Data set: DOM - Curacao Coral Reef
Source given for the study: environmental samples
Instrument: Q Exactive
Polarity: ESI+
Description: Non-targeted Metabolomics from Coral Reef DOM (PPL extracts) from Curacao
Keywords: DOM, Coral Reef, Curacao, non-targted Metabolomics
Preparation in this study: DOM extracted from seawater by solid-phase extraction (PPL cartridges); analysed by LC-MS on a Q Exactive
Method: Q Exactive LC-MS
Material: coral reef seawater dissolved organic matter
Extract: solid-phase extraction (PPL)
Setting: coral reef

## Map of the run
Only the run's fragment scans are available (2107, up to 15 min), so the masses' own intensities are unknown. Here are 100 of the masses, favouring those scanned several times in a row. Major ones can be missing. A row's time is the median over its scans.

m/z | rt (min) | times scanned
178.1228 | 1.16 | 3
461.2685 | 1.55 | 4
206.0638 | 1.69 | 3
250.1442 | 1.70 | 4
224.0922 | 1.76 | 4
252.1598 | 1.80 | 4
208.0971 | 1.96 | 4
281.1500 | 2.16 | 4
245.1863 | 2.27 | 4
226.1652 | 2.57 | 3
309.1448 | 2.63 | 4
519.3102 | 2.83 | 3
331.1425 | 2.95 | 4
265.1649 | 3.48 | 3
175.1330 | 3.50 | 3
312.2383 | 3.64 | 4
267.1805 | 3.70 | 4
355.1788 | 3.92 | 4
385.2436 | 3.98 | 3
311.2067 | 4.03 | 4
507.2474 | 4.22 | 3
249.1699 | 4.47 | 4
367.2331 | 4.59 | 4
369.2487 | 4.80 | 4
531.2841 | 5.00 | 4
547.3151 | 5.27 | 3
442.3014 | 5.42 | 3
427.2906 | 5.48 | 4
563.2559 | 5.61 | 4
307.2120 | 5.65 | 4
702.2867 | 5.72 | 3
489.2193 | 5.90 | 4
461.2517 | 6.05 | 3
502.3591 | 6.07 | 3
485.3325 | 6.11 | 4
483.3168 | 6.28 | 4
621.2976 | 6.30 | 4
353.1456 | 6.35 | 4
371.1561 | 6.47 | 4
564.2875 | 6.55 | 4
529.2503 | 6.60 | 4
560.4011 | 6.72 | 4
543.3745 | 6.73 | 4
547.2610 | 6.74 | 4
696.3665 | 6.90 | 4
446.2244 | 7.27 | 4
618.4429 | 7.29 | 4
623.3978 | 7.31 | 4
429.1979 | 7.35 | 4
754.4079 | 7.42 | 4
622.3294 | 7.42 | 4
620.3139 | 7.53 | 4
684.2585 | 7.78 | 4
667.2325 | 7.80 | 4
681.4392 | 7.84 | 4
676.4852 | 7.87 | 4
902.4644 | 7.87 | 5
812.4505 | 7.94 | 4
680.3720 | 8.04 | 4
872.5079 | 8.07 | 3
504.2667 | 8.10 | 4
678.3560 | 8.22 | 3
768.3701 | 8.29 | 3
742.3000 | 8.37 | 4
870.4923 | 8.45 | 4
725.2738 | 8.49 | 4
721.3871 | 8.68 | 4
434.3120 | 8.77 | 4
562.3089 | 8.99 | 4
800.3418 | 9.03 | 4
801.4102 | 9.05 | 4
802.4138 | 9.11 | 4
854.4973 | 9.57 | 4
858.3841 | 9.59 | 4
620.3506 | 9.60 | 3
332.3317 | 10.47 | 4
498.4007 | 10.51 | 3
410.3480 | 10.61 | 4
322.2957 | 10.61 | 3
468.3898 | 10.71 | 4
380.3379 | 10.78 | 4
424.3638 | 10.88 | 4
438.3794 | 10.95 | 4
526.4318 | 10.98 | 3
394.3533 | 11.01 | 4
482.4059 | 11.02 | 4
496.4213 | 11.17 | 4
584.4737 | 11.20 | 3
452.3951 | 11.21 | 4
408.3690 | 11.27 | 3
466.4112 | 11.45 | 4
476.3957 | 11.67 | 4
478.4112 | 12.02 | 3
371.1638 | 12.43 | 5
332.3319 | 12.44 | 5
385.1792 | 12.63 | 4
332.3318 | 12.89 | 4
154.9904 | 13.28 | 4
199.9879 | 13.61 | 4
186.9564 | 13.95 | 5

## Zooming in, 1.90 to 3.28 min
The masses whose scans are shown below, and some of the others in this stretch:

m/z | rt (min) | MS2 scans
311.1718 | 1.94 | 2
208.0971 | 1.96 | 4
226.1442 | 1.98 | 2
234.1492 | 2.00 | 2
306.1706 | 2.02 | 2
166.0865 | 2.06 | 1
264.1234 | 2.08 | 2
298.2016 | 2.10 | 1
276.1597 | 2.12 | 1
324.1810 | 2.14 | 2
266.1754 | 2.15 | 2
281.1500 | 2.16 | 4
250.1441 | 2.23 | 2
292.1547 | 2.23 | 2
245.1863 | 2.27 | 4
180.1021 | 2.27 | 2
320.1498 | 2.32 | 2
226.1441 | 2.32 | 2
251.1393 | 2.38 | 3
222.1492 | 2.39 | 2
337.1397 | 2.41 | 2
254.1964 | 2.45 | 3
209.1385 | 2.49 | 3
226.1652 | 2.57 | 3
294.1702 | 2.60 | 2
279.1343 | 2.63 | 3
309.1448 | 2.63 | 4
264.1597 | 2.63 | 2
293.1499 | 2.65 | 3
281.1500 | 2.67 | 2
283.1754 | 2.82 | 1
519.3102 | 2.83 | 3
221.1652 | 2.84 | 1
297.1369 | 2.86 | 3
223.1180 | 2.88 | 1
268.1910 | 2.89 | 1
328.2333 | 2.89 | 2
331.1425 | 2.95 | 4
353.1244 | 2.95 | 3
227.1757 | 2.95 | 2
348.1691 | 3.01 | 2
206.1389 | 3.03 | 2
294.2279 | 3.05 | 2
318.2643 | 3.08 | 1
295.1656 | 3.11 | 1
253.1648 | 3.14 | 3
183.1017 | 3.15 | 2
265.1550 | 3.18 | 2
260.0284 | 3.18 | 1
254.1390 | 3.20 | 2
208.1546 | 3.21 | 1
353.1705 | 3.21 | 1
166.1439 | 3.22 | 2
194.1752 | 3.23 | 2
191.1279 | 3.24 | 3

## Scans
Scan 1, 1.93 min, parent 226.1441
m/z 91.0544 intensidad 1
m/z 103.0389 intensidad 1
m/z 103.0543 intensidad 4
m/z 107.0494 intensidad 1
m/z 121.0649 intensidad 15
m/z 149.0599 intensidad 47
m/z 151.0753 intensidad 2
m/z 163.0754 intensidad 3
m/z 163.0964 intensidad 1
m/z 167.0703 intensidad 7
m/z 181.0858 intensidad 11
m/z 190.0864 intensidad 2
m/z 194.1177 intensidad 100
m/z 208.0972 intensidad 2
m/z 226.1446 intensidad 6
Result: C12H20NO3+; most likely C12H19NO3 as [M+H]+. No structure assigned.
Assigned peaks: m/z 121.0649 C8H9O+ | m/z 149.0599 C9H9O2+ | m/z 167.0703 C9H11O3+ | m/z 181.0858 C10H13O3+ | m/z 194.1177 C11H16NO2+ | m/z 226.1446 C12H20NO3+ precursor

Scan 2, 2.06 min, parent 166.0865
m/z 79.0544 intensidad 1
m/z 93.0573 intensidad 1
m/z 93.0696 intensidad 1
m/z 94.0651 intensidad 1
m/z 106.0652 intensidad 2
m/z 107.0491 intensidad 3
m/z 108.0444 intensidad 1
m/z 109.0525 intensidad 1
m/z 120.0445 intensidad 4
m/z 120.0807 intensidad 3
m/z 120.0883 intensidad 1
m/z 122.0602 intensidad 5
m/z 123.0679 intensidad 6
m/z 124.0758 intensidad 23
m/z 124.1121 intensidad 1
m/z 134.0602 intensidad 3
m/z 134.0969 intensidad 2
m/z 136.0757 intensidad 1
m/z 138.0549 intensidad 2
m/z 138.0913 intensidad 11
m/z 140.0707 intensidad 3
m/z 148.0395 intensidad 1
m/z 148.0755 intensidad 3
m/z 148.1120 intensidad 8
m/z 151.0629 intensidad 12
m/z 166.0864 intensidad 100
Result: Composition C9H12NO2+; not identified further.
Assigned peaks: m/z 106.0652 C7H8N+ | m/z 107.0491 C7H7O+ | m/z 108.0444 C6H6NO+ | m/z 120.0445 C7H6NO+ | m/z 120.0807 C8H10N+ | m/z 122.0602 C7H8NO+ | m/z 123.0679 C7H9NO+• | m/z 124.0758 C7H10NO+ | m/z 134.0602 C8H8NO+ | m/z 138.0549 C7H8NO2+ | m/z 138.0913 C8H12NO+ | m/z 140.0707 C7H10NO2+ | m/z 148.0755 C9H10NO+ | m/z 151.0629 C8H9NO2+• | m/z 166.0864 C9H12NO2+ precursor

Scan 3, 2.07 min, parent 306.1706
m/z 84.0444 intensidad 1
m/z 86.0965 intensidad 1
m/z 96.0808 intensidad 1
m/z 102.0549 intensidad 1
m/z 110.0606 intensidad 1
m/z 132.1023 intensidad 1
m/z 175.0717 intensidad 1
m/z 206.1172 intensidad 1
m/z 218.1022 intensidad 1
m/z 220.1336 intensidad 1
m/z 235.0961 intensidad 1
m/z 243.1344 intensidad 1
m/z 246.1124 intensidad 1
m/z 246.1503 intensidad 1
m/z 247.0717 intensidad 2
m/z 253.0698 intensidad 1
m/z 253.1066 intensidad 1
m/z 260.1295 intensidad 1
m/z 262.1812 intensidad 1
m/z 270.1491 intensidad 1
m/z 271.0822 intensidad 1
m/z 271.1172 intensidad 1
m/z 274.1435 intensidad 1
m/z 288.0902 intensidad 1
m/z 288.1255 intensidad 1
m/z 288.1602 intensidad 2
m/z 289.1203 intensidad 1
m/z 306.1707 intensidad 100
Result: Composition C17H24NO4+; not identified further.
Assigned peaks: m/z 84.0444 C4H6NO+ | m/z 86.0965 C5H12N+ | m/z 96.0808 C6H10N+ | m/z 102.0549 C4H8NO2+ | m/z 110.0606 C6H8NO+ | m/z 132.1023 C6H14NO2+ | m/z 206.1172 C12H16NO2+ | m/z 220.1336 C13H18NO2+ | m/z 235.0961 C13H15O4+ | m/z 246.1124 C14H16NO3+ | m/z 260.1295 C15H18NO3+ | m/z 262.1812 C16H24NO2+ | m/z 270.1491 C17H20NO2+ | m/z 274.1435 C16H20NO3+ | m/z 288.1602 C17H22NO3+ | m/z 306.1707 C17H24NO4+ precursor

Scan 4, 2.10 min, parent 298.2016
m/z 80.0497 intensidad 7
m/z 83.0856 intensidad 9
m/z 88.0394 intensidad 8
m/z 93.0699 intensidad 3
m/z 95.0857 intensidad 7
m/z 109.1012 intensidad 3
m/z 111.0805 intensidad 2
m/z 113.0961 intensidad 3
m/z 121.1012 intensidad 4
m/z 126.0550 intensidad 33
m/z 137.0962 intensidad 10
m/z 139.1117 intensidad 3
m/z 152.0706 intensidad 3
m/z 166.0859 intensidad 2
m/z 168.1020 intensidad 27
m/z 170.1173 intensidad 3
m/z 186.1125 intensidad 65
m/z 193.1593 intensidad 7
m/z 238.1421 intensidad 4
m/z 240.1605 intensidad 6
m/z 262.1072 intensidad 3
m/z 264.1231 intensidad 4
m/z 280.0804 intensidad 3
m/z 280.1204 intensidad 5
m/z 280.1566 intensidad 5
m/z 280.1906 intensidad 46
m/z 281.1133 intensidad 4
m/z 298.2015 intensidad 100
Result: Composition C16H28NO4+; not identified further.
Assigned peaks: m/z 80.0497 C5H6N+ | m/z 83.0856 C6H11+ | m/z 88.0394 C3H6NO2+ | m/z 93.0699 C7H9+ | m/z 95.0857 C7H11+ | m/z 109.1012 C8H13+ | m/z 113.0961 C7H13O+ | m/z 121.1012 C9H13+ | m/z 126.0550 C6H8NO2+ | m/z 137.0962 C9H13O+ | m/z 139.1117 C9H15O+ | m/z 152.0706 C8H10NO2+ | m/z 168.1020 C9H14NO2+ | m/z 170.1173 C9H16NO2+ | m/z 186.1125 C9H16NO3+ | m/z 193.1593 C13H21O+ | m/z 240.1605 C13H22NO3+ | m/z 280.1906 C16H26NO3+ | m/z 298.2015 C16H28NO4+ precursor

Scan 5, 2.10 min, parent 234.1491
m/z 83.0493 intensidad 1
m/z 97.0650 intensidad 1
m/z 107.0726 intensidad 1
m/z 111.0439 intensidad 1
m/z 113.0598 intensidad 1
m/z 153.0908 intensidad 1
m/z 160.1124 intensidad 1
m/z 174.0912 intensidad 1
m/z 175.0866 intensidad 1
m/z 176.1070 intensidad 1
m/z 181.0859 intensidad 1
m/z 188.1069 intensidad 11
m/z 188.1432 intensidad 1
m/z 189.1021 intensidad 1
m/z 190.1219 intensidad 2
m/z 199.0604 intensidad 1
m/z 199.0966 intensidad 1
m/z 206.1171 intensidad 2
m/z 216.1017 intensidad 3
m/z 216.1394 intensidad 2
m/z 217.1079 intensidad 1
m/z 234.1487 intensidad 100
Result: Composition C14H20NO2+; not identified further.
Assigned peaks: m/z 83.0493 C5H7O+ | m/z 97.0650 C6H9O+ | m/z 111.0439 C6H7O2+ | m/z 113.0598 C6H9O2+ | m/z 153.0908 C9H13O2+ | m/z 160.1124 C11H14N+ | m/z 174.0912 C11H12NO+ | m/z 176.1070 C11H14NO+ | m/z 188.1069 C12H14NO+ | m/z 188.1432 C13H18N+ | m/z 190.1219 C12H16NO+ | m/z 206.1171 C12H16NO2+ | m/z 216.1394 C14H18NO+ | m/z 234.1487 C14H20NO2+ precursor

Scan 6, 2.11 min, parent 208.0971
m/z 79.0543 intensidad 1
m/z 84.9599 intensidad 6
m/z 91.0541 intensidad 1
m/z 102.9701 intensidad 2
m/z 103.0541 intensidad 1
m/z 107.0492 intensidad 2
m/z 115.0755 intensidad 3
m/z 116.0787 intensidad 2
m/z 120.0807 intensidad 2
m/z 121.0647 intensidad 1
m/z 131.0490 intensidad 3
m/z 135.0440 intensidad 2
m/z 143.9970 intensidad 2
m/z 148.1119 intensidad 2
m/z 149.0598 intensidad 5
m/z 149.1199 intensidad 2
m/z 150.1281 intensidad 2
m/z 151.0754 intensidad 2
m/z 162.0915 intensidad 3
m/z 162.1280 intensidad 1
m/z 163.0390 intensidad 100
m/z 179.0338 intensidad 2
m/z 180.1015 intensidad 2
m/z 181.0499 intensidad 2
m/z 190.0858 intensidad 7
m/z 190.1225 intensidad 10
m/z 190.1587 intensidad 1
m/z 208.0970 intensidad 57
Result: Composition C11H14NO3+; not identified further.
Assigned peaks: m/z 149.0598 C9H9O2+ | m/z 163.0390 C9H7O3+ | m/z 190.0858 C11H12NO2+ | m/z 208.0970 C11H14NO3+ precursor

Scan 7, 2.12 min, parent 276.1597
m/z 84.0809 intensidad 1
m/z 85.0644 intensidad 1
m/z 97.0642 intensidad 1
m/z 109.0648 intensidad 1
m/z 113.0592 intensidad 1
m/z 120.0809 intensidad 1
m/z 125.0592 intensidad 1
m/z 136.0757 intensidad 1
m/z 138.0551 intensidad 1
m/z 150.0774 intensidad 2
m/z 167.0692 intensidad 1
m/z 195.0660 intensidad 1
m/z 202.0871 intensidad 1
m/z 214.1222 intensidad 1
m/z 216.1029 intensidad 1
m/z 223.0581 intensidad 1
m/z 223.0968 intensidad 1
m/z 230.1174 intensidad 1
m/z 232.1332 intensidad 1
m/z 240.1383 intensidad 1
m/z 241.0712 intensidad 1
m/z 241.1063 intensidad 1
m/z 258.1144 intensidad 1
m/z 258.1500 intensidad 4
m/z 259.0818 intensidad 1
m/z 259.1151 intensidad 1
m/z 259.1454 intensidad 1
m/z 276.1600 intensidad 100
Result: Composition C16H22NO3+; not identified further.
Assigned peaks: m/z 84.0809 C5H10N+ | m/z 85.0644 C5H9O+ | m/z 97.0642 C6H9O+ | m/z 109.0648 C7H9O+ | m/z 113.0592 C6H9O2+ | m/z 120.0809 C8H10N+ | m/z 125.0592 C7H9O2+ | m/z 136.0757 C8H10NO+ | m/z 138.0551 C7H8NO2+ | m/z 202.0871 C12H12NO2+ | m/z 214.1222 C14H16NO+ | m/z 216.1029 C13H14NO2+ | m/z 230.1174 C14H16NO2+ | m/z 232.1332 C14H18NO2+ | m/z 240.1383 C16H18NO+ | m/z 258.1500 C16H20NO2+ | m/z 276.1600 C16H22NO3+ precursor
Chance of each structure for C16H21NO3 [M+H]+: Annotine, CC12CC34C5CCCN3CC=CC4(O)C1CC5OC2=O, p=19% | none of these, p=81%

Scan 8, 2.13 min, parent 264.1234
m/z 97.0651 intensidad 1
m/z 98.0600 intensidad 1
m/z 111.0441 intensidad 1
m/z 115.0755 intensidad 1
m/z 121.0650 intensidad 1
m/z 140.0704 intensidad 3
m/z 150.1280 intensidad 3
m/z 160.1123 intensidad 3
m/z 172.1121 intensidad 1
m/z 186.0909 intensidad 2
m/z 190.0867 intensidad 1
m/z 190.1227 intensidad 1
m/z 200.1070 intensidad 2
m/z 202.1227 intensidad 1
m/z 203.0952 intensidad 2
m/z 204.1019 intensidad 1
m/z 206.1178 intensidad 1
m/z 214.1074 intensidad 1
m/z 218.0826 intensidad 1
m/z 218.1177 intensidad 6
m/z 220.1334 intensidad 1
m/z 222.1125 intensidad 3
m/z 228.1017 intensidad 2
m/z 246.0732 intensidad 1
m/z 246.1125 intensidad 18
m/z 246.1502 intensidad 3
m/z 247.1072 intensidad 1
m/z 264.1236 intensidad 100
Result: Composition C14H18NO4+; not identified further.
Assigned peaks: m/z 98.0600 C5H8NO+ | m/z 111.0441 C6H7O2+ | m/z 115.0755 C6H11O2+ | m/z 121.0650 C8H9O+ | m/z 140.0704 C7H10NO2+ | m/z 150.1280 C10H16N+ | m/z 160.1123 C11H14N+ | m/z 172.1121 C12H14N+ | m/z 186.0909 C12H12NO+ | m/z 190.0867 C11H12NO2+ | m/z 190.1227 C12H16NO+ | m/z 200.1070 C13H14NO+ | m/z 202.1227 C13H16NO+ | m/z 204.1019 C12H14NO2+ | m/z 206.1178 C12H16NO2+ | m/z 214.1074 C10H16NO4+ | m/z 218.1177 C13H16NO2+ | m/z 220.1334 C13H18NO2+ | m/z 222.1125 C12H16NO3+ | m/z 228.1017 C14H14NO2+ | m/z 246.1125 C14H16NO3+ | m/z 264.1236 C14H18NO4+ precursor

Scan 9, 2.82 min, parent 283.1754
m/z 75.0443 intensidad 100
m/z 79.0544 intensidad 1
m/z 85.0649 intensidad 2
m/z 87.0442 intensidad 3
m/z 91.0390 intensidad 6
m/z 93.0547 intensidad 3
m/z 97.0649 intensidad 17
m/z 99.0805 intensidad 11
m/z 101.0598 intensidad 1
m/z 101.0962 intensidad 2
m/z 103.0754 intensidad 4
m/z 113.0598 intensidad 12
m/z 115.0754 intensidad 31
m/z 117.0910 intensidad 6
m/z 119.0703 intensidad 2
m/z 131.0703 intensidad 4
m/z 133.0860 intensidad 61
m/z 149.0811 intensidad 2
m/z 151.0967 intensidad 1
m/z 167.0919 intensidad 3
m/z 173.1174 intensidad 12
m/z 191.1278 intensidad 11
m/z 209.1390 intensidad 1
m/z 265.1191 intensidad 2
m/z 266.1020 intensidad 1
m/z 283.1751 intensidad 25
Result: C12H27O7+; most likely C12H26O7 as [M+H]+. No structure assigned.
Assigned peaks: m/z 75.0443 C3H7O2+ | m/z 91.0390 C3H7O3+ | m/z 97.0649 C6H9O+ | m/z 99.0805 C6H11O+ | m/z 113.0598 C6H9O2+ | m/z 115.0754 C6H11O2+ | m/z 117.0910 C6H13O2+ | m/z 133.0860 C6H13O3+ | m/z 173.1174 C9H17O3+ | m/z 191.1278 C9H19O4+ | m/z 283.1751 C12H27O7+ precursor

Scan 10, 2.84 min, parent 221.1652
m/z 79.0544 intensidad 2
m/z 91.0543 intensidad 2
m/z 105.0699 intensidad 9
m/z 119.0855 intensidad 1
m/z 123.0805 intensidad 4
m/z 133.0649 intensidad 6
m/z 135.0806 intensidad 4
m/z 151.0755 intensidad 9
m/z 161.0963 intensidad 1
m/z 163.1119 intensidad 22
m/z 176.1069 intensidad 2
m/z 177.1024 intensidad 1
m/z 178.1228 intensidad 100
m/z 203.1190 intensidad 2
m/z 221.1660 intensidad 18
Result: Composition C13H21N2O+; not identified further.
Assigned peaks: m/z 105.0699 C8H9+ | m/z 133.0649 C9H9O+ | m/z 135.0806 C9H11O+ | m/z 163.1119 C11H15O+ | m/z 178.1228 C11H16NO+ | m/z 221.1660 C13H21N2O+ precursor

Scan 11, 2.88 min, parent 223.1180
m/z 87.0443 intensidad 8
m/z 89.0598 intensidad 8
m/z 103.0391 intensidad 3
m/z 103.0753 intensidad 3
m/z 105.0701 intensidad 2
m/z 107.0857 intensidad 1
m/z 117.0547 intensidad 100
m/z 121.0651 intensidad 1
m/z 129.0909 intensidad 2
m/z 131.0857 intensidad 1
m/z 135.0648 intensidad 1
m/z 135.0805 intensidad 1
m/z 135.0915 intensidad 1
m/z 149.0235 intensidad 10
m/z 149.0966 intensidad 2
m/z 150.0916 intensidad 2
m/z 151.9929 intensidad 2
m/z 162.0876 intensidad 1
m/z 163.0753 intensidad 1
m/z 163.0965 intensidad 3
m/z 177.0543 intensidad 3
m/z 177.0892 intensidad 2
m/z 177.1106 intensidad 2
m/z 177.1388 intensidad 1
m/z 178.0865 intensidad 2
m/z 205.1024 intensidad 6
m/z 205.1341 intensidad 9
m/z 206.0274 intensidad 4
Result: C9H19O6+; most likely C9H18O6 as [M+H]+. No structure assigned.
Assigned peaks: m/z 87.0443 C4H7O2+ | m/z 89.0598 C4H9O2+ | m/z 117.0547 C5H9O3+

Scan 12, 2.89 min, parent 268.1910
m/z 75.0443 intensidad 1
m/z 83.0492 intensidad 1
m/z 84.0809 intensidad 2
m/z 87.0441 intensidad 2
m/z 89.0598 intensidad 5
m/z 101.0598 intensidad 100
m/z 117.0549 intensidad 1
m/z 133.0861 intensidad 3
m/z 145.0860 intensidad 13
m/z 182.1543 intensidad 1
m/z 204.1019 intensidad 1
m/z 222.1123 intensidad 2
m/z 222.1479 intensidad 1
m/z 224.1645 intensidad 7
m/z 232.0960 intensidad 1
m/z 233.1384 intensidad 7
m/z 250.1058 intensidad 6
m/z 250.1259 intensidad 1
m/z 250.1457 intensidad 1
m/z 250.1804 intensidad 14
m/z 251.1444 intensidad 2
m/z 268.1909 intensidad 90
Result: Composition C15H26NO3+; not identified further.
Assigned peaks: m/z 101.0598 C5H9O2+ | m/z 145.0860 C7H13O3+ | m/z 224.1645 C13H22NO2+ | m/z 250.1804 C15H24NO2+ | m/z 268.1909 C15H26NO3+ precursor

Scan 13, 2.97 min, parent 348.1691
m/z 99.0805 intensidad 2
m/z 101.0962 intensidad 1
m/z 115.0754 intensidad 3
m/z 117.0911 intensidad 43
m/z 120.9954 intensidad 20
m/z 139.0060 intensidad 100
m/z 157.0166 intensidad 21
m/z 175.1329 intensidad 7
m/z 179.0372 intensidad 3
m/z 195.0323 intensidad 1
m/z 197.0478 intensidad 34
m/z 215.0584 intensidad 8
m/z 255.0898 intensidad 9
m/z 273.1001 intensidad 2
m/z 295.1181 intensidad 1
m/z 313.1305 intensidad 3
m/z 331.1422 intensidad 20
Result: C12H30NO8S+; most likely C12H26O8S as [M+NH4]+. No structure assigned.
Assigned peaks: m/z 117.0911 C6H13O2+ | m/z 120.9954 C3H5O3S+ | m/z 139.0060 C3H7O4S+ | m/z 157.0166 C3H9O5S+ | m/z 175.1329 C9H19O3+ | m/z 215.0584 C6H15O6S+ | m/z 255.0898 C9H19O6S+ | m/z 331.1422 C12H27O8S+
Chance of each structure for C12H26O8S [M+NH4]+: CC(O)COC(C)COC(C)COCC(O)CS(=O)(=O)O (in silico), p=5% | CC(CO)OCC(C)OCC(C)OCC(O)CS(=O)(=O)O (in silico), p=5% | none of these, p=90%

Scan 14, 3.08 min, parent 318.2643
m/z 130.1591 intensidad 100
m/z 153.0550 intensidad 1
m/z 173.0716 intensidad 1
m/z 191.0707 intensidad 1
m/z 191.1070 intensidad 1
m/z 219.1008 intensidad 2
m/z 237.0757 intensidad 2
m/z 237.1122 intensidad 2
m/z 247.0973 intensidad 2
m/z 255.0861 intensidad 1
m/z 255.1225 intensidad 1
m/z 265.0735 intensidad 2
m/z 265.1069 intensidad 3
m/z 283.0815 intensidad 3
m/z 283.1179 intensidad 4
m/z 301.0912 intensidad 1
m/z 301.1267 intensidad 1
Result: By mass alone: 130.1591 C8H20N+. Tentative formulas, best first: C17H36NO4+ 0.31.

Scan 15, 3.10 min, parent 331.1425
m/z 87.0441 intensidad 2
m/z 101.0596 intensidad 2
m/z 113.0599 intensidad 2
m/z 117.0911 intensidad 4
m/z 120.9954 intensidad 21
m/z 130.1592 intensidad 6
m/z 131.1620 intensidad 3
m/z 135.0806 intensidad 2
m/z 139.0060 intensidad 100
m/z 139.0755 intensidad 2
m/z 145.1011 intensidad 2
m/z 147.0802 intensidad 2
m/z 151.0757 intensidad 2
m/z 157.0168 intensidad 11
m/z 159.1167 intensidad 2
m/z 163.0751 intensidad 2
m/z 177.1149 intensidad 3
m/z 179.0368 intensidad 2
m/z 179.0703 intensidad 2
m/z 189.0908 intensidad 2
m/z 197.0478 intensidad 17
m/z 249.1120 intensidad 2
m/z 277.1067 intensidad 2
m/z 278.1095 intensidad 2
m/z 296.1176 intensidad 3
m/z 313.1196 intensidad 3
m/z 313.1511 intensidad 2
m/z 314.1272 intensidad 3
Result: Elutes with scan 13, and the two masses fit one molecule, C12H26O8S, as [M+NH4]+ there and [M+H]+ here. That would make the ion C12H27O8S+.
Assigned peaks: m/z 117.0911 C6H13O2+ | m/z 120.9954 C3H5O3S+ | m/z 139.0060 C3H7O4S+ | m/z 157.0168 C3H9O5S+ | m/z 197.0478 C6H13O5S+
Chance of each structure for C12H26O8S [M+H]+: CC(O)COC(C)COC(C)COCC(O)CS(=O)(=O)O (in silico), p=6% | CC(CO)OCC(C)OCC(C)OCC(O)CS(=O)(=O)O (in silico), p=6% | none of these, p=88%

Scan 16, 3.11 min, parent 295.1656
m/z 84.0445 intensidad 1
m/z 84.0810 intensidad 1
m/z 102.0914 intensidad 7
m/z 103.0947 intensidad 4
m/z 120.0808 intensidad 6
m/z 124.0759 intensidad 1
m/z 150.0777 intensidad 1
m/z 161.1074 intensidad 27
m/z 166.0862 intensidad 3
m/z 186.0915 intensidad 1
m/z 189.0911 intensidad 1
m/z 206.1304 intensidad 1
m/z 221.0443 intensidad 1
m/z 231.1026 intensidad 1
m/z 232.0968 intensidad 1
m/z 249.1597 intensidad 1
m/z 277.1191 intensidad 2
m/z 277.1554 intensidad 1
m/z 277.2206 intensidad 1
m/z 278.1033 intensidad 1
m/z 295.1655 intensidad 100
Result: Composition C15H23N2O4+; not identified further.
Assigned peaks: m/z 102.0914 C5H12NO+ | m/z 120.0808 C8H10N+ | m/z 161.1074 C10H13N2+ | m/z 166.0862 C9H12NO2+ | m/z 277.1554 C15H21N2O3+ | m/z 295.1655 C15H23N2O4+ precursor

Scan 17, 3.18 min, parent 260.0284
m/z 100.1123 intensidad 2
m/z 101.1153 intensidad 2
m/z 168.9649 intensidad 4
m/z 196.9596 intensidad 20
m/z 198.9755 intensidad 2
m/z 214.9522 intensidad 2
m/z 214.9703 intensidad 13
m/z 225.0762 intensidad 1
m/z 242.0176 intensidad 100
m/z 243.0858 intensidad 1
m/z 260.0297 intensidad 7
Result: C10H15BrNO2+; most likely C10H14BrNO2 as [M+H]+. No structure assigned.
Assigned peaks: m/z 168.9649 C7H6Br+ | m/z 196.9596 C8H6BrO+ | m/z 214.9703 C8H8BrO2+ | m/z 242.0176 C10H13BrNO+ | m/z 260.0297 C10H15BrNO2+ precursor
Chance of each structure for C10H14BrNO2 [M+H]+: CN(C)Cc1cc(Br)cc(CO)c1O (in silico), p=14% | none of these, p=86%

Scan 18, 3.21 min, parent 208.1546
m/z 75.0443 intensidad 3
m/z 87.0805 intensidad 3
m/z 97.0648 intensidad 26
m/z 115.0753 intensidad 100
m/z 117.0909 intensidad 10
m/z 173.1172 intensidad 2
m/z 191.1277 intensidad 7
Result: Composition C9H22NO4+; not identified further.
Assigned peaks: m/z 97.0648 C6H9O+ | m/z 115.0753 C6H11O2+ | m/z 117.0909 C6H13O2+ | m/z 191.1277 C9H19O4+

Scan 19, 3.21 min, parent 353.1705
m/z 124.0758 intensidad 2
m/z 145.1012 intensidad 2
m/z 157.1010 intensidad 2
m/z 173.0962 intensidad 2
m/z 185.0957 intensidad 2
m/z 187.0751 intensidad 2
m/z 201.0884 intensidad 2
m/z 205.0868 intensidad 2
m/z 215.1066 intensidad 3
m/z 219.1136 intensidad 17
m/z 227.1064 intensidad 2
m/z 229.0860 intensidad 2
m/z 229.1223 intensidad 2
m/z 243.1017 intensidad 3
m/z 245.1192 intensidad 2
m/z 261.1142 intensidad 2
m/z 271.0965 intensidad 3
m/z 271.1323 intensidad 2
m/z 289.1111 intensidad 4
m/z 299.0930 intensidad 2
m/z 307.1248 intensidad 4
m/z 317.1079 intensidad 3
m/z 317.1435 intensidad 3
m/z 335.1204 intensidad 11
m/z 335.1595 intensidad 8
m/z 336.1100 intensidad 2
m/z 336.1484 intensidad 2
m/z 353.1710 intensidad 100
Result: Neutral losses: H2O to 335.1595. By mass alone: 157.1010 C12H13+, 145.1012 C11H13+, 124.0758 C7H10NO+.

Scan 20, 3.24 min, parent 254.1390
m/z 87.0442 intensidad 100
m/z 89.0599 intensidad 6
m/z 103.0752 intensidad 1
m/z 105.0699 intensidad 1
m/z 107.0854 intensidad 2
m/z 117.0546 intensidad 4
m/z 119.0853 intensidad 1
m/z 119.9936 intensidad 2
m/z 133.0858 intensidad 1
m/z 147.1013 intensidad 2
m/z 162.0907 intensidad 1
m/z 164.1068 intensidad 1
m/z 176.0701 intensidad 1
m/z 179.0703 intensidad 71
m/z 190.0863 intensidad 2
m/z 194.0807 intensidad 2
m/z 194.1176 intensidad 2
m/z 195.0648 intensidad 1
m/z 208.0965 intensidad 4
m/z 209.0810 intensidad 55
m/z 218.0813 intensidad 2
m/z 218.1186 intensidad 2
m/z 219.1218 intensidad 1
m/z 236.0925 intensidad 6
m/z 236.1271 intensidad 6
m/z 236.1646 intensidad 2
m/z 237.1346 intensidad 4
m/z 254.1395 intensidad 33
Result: Composition C13H20NO4+; not identified further.
Assigned peaks: m/z 87.0442 C4H7O2+ | m/z 89.0599 C4H9O2+ | m/z 179.0703 C10H11O3+ | m/z 209.0810 C11H13O4+ | m/z 254.1395 C13H20NO4+ precursor

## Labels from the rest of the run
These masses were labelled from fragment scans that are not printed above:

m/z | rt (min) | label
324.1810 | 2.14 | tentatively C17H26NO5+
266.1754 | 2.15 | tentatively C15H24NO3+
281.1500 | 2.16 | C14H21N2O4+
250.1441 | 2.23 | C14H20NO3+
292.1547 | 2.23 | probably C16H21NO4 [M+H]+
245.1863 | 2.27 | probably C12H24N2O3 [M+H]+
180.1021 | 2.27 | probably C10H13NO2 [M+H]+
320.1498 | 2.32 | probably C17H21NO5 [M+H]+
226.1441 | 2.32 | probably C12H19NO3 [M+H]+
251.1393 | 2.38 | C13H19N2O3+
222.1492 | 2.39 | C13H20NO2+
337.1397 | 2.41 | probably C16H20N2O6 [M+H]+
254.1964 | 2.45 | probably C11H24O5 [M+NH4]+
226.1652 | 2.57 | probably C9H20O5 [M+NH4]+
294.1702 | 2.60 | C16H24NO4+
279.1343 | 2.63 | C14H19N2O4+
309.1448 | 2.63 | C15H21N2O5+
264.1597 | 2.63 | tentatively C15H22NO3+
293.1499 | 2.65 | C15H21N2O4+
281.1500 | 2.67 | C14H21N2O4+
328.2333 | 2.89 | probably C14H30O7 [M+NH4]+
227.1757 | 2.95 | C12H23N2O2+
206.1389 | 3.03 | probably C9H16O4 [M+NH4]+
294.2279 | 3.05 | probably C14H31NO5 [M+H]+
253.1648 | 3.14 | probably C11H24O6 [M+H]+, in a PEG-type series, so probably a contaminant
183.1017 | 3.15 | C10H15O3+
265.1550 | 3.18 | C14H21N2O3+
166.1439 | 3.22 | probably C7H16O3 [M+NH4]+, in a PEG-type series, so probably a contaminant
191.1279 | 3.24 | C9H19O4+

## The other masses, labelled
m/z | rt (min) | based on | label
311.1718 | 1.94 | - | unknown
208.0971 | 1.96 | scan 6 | C11H14NO3+
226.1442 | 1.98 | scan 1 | probably C12H19NO3 [M+H]+
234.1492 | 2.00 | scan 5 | C14H20NO2+
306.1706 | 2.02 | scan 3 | C17H24NO4+
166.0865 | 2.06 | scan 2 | C9H12NO2+
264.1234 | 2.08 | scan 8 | C14H18NO4+
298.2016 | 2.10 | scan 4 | C16H28NO4+
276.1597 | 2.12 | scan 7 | C16H22NO3+
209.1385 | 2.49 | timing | probably [M+H]+ of the molecule that gives 226.1652 (C9H20O5)
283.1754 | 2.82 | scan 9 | probably C12H26O7 [M+H]+, in a PEG-type series, so probably a contaminant
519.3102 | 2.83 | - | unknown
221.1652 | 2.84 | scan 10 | C13H21N2O+
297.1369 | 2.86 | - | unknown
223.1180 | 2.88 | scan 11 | probably C9H18O6 [M+H]+
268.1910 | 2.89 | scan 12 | C15H26NO3+
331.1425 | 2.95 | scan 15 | probably C12H26O8S [M+H]+
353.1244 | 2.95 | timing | probably [M+Na]+ of the molecule that gives 331.1425 (C12H26O8S)
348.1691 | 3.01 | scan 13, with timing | probably [M+NH4]+ of the molecule that gives 331.1425 (C12H26O8S)
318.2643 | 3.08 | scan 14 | unknown
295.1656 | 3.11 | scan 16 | C15H23N2O4+
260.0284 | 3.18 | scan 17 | probably C10H14BrNO2 [M+H]+
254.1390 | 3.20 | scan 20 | C13H20NO4+
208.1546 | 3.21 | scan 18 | C9H22NO4+
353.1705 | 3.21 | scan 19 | unknown
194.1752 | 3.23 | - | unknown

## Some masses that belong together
- At 2.57 min, 2 masses probably come from one molecule, C9H20O5: 226.1652 [M+NH4]+ and 209.1385 [M+H]+.
- At 2.95 min, 3 masses probably come from one molecule, C12H26O8S: 331.1425 [M+H]+, 353.1244 [M+Na]+ and 348.1691 [M+NH4]+.